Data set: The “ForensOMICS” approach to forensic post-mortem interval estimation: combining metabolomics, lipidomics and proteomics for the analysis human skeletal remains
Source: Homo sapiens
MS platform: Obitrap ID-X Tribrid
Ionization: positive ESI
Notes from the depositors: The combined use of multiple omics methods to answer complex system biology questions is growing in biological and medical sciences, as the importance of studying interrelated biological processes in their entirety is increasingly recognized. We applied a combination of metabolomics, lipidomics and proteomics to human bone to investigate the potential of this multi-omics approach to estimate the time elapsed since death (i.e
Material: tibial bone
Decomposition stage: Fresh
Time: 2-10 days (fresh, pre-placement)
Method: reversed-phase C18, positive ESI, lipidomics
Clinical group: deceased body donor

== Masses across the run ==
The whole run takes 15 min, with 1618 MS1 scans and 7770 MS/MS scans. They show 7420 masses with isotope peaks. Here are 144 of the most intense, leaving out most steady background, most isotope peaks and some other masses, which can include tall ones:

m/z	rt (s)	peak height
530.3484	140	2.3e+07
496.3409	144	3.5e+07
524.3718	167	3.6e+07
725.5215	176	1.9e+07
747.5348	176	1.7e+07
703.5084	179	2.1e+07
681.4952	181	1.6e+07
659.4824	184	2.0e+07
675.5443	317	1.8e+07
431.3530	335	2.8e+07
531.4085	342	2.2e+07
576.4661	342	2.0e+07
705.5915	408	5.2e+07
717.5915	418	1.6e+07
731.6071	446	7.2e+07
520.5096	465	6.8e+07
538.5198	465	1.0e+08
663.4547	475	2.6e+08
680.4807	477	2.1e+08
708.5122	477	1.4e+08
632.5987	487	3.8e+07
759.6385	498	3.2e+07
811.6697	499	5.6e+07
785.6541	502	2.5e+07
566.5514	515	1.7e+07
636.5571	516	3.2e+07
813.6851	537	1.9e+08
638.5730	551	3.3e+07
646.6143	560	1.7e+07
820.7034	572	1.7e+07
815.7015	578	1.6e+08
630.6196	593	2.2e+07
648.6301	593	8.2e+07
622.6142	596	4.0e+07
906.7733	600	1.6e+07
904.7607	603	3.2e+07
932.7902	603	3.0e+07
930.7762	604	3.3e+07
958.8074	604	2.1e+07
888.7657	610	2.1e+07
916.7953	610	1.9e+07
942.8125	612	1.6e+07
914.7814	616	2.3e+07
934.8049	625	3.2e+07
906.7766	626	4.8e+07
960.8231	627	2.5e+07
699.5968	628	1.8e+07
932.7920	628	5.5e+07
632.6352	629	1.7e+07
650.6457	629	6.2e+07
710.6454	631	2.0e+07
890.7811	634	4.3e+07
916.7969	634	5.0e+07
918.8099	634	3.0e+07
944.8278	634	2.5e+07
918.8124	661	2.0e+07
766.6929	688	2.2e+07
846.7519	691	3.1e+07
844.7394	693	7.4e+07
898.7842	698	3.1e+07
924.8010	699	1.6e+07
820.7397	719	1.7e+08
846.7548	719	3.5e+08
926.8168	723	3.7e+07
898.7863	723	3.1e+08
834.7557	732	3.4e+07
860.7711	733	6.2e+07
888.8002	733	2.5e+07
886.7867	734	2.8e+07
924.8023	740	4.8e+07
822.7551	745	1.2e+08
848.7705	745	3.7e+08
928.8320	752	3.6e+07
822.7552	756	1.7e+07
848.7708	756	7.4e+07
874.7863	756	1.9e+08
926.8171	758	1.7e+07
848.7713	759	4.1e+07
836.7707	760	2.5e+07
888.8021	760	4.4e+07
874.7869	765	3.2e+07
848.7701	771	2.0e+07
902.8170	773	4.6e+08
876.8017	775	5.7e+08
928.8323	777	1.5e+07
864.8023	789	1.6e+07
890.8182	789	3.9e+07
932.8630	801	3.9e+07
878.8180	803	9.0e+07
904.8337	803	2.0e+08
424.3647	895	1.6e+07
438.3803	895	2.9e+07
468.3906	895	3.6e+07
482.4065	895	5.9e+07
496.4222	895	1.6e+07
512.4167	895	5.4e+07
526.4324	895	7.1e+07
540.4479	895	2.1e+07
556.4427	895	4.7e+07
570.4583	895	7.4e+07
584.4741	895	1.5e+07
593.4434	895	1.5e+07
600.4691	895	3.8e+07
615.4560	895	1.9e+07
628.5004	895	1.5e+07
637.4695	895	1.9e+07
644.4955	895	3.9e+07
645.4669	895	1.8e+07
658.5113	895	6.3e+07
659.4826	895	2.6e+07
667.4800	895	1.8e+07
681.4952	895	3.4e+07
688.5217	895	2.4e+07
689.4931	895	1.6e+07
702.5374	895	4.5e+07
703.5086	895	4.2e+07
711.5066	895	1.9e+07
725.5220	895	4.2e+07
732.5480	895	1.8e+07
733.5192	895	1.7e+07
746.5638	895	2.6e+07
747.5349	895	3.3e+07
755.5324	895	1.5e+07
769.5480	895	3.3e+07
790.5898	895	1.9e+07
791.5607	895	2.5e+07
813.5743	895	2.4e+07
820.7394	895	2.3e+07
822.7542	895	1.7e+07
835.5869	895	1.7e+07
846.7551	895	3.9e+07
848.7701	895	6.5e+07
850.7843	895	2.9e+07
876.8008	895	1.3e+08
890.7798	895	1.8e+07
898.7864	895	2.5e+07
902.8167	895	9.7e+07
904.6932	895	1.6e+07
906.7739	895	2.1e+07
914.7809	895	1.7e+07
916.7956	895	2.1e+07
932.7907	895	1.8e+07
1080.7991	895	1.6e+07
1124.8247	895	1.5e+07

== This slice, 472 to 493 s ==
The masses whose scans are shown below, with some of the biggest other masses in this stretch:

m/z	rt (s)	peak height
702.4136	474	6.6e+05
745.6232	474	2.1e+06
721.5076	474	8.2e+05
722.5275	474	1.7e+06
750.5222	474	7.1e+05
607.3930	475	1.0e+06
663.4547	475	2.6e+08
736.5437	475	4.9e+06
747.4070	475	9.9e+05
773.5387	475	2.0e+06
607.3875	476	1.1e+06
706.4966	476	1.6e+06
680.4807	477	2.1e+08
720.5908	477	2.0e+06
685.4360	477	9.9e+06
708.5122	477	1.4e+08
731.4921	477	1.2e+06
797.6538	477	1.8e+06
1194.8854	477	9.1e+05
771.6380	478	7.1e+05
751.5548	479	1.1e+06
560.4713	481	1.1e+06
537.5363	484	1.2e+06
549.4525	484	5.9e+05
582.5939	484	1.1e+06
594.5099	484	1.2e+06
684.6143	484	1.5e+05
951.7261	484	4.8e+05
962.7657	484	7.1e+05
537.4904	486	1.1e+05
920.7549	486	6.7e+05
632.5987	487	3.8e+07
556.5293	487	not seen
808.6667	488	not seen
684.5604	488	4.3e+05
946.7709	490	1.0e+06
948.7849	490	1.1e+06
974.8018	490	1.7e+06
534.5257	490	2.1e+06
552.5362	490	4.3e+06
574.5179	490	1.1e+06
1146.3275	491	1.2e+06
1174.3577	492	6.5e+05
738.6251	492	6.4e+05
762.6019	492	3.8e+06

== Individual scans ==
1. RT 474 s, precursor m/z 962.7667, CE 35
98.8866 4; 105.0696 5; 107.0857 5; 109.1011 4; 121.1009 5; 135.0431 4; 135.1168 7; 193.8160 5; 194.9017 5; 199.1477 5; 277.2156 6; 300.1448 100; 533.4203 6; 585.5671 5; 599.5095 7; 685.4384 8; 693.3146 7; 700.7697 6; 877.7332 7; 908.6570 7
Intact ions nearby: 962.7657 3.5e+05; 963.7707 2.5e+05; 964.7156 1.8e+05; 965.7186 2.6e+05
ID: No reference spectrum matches. No formula scored well. By mass alone: 135.1168 C10H15+, 121.1009 C9H13+.

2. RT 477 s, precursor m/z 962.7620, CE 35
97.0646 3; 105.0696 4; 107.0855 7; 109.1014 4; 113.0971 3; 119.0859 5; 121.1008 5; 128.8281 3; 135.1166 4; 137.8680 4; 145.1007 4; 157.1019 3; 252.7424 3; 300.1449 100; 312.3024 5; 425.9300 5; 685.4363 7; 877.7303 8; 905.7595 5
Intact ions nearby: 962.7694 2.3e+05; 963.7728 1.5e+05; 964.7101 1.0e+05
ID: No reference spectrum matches. No formula scored well. By mass alone: 119.0859 C9H11+, 107.0855 C8H11+.

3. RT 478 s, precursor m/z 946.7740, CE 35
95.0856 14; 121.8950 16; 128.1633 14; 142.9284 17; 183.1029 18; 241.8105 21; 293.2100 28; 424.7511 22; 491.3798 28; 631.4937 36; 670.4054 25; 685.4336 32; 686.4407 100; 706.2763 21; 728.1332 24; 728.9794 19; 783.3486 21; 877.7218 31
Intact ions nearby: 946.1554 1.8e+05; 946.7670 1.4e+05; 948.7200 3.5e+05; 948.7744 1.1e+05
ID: Tentative composition C57H104NO9+. A better scan would help confirm this. Some main peaks are unassigned, so the spectrum may be mixed. The spectrum may be mixed.

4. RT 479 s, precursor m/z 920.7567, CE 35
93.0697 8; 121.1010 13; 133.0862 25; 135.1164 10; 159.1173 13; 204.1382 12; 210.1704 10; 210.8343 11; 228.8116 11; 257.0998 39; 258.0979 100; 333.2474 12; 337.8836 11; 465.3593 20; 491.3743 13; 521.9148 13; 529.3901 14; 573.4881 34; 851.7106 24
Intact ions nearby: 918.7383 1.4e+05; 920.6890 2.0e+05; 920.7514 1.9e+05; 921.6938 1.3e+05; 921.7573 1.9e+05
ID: Tentative composition C55H102NO9+. A better scan would help confirm this. Estimated probability 0.69. The spectrum may be mixed.
Peak formulas, by exact mass:
- 93.0697 C7H9+
- 121.1010 C9H13+
- 135.1164 C10H15+
- 159.1173 C12H15+
- 204.1382 C13H18NO+
- 258.0979 C11H16NO6+
- 465.3593 C31H47NO2+•
- 491.3743 C30H51O5+
- 573.4881 C37H65O4+

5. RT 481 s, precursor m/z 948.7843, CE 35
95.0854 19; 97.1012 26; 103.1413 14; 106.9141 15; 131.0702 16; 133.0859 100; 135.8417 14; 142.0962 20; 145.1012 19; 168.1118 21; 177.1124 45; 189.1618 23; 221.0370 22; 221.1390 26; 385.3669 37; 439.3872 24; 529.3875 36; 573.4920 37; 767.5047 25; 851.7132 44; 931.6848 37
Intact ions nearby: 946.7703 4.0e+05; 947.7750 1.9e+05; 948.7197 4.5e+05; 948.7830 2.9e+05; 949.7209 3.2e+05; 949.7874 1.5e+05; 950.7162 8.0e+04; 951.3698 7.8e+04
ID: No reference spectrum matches. No formula scored well. By mass alone: 145.1012 C11H13+, 131.0702 C6H11O3+, 97.1012 C7H13+, 95.0854 C7H11+. The spectrum may be mixed.

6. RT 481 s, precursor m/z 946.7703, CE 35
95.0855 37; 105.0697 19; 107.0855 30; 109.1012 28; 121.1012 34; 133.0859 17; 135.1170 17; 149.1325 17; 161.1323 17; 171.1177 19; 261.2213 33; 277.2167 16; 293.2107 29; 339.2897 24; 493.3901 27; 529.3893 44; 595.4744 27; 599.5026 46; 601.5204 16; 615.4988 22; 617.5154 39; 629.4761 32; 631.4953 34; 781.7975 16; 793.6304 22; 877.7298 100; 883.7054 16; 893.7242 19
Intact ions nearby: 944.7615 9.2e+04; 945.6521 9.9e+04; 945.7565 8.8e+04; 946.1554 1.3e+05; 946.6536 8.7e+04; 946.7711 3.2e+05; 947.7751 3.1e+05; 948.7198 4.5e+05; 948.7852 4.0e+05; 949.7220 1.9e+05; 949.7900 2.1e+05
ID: Tentative composition C57H104NO9+. Estimated probability 0.72.
Peak formulas, by exact mass:
- 95.0855 C7H11+
- 105.0697 C8H9+
- 107.0855 C8H11+
- 109.1012 C8H13+
- 121.1012 C9H13+
- 135.1170 C10H15+
- 149.1325 C11H17+
- 161.1323 C12H17+
- 171.1177 C13H15+
- 261.2213 C18H29O+
- 277.2167 C18H29O2+
- 293.2107 C18H29O3+
- 339.2897 C21H39O3+
- 493.3901 C30H53O5+
- 529.3893 C33H53O5+
- 599.5026 C39H67O4+
- 601.5204 C39H69O4+
- 615.4988 C39H67O5+
- 617.5154 C39H69O5+
- 629.4761 C39H65O6+
- 631.4953 C39H67O6+
- 883.7054 C55H95O8+
- 893.7242 C57H97O7+ (2 H2O + NH3 lost)

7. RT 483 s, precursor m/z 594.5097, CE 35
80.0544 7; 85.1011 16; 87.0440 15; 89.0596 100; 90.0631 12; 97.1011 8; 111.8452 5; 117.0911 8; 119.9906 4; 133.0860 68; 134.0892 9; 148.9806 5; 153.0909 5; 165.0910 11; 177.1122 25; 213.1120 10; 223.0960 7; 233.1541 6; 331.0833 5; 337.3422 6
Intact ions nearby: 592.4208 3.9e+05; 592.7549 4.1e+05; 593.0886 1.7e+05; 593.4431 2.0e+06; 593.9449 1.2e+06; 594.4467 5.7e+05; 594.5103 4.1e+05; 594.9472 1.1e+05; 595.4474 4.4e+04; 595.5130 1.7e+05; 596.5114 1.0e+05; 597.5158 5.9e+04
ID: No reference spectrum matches. No formula scored well. By mass alone: 117.0911 C6H13O2+, 97.1011 C7H13+, 89.0596 C4H9O2+, 87.0440 C4H7O2+, 85.1011 C6H13+. The spectrum may be mixed.

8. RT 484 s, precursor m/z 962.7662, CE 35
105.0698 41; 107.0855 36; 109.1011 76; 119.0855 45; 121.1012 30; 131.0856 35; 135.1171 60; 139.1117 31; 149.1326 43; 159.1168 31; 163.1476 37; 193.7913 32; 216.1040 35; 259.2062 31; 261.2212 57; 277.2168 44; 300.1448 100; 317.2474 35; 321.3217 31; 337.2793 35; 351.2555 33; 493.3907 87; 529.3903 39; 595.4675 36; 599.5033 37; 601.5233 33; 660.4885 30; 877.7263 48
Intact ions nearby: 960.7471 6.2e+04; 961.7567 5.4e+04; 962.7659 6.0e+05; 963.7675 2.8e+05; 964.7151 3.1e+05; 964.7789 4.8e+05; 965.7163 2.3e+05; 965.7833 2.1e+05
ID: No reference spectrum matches. No formula scored well. By mass alone: 163.1476 C12H19+, 159.1168 C12H15+, 149.1326 C11H17+, 139.1117 C9H15O+, 135.1171 C10H15+, 131.0856 C10H11+, 121.1012 C9H13+, 119.0855 C9H11+, 109.1011 C8H13+, 107.0855 C8H11+, 105.0698 C8H9+.

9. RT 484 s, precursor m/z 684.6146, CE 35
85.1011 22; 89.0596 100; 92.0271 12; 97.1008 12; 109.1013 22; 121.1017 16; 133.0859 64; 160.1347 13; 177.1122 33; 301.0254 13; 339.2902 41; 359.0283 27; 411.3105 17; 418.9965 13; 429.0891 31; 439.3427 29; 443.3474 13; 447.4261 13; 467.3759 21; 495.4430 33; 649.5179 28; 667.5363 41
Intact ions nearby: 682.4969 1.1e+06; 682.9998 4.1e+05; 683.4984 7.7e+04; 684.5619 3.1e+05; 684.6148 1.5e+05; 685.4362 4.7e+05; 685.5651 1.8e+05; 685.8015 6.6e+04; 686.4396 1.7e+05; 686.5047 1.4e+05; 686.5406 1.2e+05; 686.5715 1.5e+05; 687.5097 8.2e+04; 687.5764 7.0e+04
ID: C41H82NO6+; most likely C41H78O6 as [M+NH4]+. No structure assigned. A better scan would help confirm this. Estimated probability 0.77. The spectrum may be mixed.
Peak formulas, by exact mass:
- 85.1011 C6H13+
- 97.1008 C7H13+
- 109.1013 C8H13+
- 121.1017 C9H13+
- 339.2902 C21H39O3+

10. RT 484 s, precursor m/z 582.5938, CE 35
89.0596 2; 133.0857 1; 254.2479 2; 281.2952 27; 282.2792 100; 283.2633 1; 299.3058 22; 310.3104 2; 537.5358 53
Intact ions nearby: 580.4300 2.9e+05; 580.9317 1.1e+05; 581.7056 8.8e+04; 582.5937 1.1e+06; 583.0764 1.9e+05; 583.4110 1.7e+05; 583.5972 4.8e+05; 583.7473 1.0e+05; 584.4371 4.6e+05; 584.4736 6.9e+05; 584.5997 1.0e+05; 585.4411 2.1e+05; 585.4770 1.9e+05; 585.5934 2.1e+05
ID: Tentatively N-[2-(hexadecanoylamino)ethyl]octadecanamide, CCCCCCCCCCCCCCCCCC(=O)NCCNC(=O)CCCCCCCCCCCCCCC or a related isomer (C36H72N2O2, [M+NH4]+). Estimated probability 0.64.
Peak formulas, by exact mass:
- 281.2952 C18H37N2+
- 282.2792 C18H36NO+
- 299.3058 C18H39N2O+
- 537.5358 C34H69N2O2+ (C2H7N lost)

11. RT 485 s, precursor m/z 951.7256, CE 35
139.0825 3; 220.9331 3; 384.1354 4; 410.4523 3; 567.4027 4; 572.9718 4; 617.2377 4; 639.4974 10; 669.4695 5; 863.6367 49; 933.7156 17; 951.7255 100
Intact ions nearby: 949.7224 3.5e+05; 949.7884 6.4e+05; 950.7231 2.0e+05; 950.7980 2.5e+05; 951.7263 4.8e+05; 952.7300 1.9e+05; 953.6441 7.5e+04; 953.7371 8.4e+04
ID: Tentative composition C57H100NaO9+.
Peak formulas, by exact mass:
- 669.4695 C39H66NaO7+
- 863.6367 C52H88NaO8+ (C5H12O lost)
- 933.7156 C57H98NaO8+ (H2O lost)
- 951.7255 C57H100NaO9+ precursor

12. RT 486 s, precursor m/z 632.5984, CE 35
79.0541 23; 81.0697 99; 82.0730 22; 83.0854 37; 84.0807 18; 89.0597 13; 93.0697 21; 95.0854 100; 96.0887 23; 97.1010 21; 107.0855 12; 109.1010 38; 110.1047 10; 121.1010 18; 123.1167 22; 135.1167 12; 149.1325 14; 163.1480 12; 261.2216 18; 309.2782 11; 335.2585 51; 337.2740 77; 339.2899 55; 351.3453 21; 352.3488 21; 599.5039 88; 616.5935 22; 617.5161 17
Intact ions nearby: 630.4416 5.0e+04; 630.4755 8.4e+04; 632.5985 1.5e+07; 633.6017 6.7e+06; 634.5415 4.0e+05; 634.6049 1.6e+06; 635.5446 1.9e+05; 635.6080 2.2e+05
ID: Ion formula C41H78NO3+; adduct and structure open. A better scan would help confirm this. Estimated probability 0.97.
Peak formulas, by exact mass:
- 79.0541 C6H7+
- 81.0697 C6H9+
- 83.0854 C6H11+
- 84.0807 C5H10N+
- 93.0697 C7H9+
- 95.0854 C7H11+
- 97.1010 C7H13+
- 107.0855 C8H11+
- 109.1010 C8H13+
- 121.1010 C9H13+
- 123.1167 C9H15+
- 135.1167 C10H15+
- 149.1325 C11H17+
- 163.1480 C12H19+
- 261.2216 C18H29O+
- 309.2782 C20H37O2+
- 335.2585 C21H35O3+
- 337.2740 C21H37O3+
- 339.2899 C21H39O3+

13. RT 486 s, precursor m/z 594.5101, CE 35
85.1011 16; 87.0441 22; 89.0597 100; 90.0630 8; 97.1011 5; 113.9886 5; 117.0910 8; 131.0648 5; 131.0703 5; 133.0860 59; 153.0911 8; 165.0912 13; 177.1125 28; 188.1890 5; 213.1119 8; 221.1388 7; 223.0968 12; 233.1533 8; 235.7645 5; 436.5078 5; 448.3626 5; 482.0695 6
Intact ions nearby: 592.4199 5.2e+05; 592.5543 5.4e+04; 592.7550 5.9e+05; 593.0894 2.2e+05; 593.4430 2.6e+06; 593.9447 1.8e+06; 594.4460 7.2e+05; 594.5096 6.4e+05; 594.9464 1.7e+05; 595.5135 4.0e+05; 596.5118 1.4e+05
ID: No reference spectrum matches. No formula scored well. By mass alone: 165.0912 C10H13O2+, 153.0911 C9H13O2+, 131.0703 C6H11O3+, 117.0910 C6H13O2+, 97.1011 C7H13+, 89.0597 C4H9O2+, 87.0441 C4H7O2+, 85.1011 C6H13+. The spectrum may be mixed.

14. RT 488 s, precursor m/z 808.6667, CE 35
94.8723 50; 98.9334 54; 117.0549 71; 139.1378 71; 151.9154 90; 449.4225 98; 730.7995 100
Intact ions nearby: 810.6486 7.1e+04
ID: Tentative composition C48H90NO8+. A better scan would help confirm this. Some main peaks are unassigned, so the spectrum may be mixed.

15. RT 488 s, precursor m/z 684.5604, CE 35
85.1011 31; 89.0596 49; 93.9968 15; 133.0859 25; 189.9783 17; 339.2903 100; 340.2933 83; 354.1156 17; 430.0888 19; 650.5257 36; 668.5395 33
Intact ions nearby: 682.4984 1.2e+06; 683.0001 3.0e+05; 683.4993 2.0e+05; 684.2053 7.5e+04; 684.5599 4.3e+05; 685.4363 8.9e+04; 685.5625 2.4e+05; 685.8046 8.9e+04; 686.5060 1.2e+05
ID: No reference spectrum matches. No formula scored well. By mass alone: 89.0596 C4H9O2+, 85.1011 C6H13+.

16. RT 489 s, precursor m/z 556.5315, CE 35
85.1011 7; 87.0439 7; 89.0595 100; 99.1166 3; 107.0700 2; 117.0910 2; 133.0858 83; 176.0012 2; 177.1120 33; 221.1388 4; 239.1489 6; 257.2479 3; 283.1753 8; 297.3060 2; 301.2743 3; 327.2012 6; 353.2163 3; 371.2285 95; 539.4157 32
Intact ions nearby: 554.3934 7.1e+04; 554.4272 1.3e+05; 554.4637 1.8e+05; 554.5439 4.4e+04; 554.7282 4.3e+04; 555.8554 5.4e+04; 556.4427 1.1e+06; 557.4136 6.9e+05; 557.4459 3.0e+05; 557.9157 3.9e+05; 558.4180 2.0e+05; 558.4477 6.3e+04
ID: Tentative composition C34H70NO4+. Estimated probability 0.66.
Peak formulas, by exact mass:
- 85.1011 C6H13+
- 87.0439 C4H7O2+

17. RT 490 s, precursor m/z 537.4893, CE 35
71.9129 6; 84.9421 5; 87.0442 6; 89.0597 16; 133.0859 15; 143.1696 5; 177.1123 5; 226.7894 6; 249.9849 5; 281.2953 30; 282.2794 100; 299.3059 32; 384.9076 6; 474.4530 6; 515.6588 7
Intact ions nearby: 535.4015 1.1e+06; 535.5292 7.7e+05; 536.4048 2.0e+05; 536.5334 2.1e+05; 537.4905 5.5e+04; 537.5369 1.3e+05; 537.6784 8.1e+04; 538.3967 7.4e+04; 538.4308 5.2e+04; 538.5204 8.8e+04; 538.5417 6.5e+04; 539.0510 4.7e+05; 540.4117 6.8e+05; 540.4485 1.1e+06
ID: Ion formula C34H65O4+; adduct and structure open. A better scan would help confirm this. Some main peaks are unassigned, so the spectrum may be mixed. The spectrum may be mixed.

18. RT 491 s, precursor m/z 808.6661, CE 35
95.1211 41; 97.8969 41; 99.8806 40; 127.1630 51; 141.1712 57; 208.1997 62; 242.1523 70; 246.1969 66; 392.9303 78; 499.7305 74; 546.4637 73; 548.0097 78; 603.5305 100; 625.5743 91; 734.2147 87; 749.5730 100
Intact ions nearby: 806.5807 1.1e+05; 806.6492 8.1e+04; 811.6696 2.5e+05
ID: Tentative composition C48H90NO8+. A better scan would help confirm this. Some main peaks are unassigned, so the spectrum may be mixed.

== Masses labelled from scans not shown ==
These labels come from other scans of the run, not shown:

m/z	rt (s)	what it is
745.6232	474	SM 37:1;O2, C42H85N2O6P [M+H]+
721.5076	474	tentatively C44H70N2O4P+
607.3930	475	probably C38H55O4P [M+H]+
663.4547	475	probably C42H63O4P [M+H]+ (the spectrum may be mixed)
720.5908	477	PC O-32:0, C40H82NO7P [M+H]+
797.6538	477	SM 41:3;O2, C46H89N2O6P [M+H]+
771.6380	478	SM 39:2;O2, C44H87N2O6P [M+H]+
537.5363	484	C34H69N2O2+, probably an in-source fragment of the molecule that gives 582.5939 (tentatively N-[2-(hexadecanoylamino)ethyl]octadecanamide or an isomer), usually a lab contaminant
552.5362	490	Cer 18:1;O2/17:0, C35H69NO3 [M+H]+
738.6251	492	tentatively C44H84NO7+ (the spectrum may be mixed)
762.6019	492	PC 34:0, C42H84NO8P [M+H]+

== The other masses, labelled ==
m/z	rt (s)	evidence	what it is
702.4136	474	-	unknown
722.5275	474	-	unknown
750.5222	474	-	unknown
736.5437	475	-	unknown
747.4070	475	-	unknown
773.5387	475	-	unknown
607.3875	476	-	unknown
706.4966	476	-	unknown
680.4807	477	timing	probably [M+NH4]+ of the molecule that gives 663.4547 (C42H63O4P)
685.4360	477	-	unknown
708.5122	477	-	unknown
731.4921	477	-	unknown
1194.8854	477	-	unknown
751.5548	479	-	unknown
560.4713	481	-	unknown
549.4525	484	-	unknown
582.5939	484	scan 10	tentatively N-[2-(hexadecanoylamino)ethyl]octadecanamide or an isomer, C36H72N2O2 [M+NH4]+, usually a lab contaminant
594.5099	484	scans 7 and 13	unknown
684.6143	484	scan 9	probably C41H78O6 [M+NH4]+ (the spectrum may be mixed)
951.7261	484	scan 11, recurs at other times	tentatively C57H100NaO9+ (perhaps background, or a peak's tail)
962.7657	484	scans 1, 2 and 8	unknown
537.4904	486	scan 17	probably C34H65O4+ (the spectrum may be mixed)
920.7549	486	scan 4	tentatively C55H102NO9+ (the spectrum may be mixed)
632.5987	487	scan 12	probably C41H78NO3+
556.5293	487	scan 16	tentatively C34H70NO4+ (not in the survey scan, so doubtful)
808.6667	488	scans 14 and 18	tentatively C48H90NO8+ (the spectrum may be mixed) (not in the survey scan, so doubtful)
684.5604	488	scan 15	unknown
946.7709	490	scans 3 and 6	tentatively C57H104NO9+ (the spectrum may be mixed)
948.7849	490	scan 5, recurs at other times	unknown (perhaps background, or a peak's tail)
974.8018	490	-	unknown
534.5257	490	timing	probably [M+H-H2O]+ of the molecule that gives 552.5362 (Cer 18:1;O2/17:0)
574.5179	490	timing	probably [M+Na]+ of the molecule that gives 552.5362 (Cer 18:1;O2/17:0)
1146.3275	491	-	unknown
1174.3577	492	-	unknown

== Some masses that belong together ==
- At 475 s, 2 masses probably come from one molecule, C42H63O4P: 663.4547 [M+H]+ and 680.4807 [M+NH4]+.
- At 484 s, 2 masses probably come from one molecule, tentatively N-[2-(hexadecanoylamino)ethyl]octadecanamide or an isomer (C36H72N2O2), usually a lab contaminant: 582.5939 [M+NH4]+ and 537.5363 fragment.
- At 490 s, 3 masses probably come from one molecule, Cer 18:1;O2/17:0 (C35H69NO3): 552.5362 [M+H]+, 574.5179 [M+Na]+ and 534.5257 [M+H-H2O]+.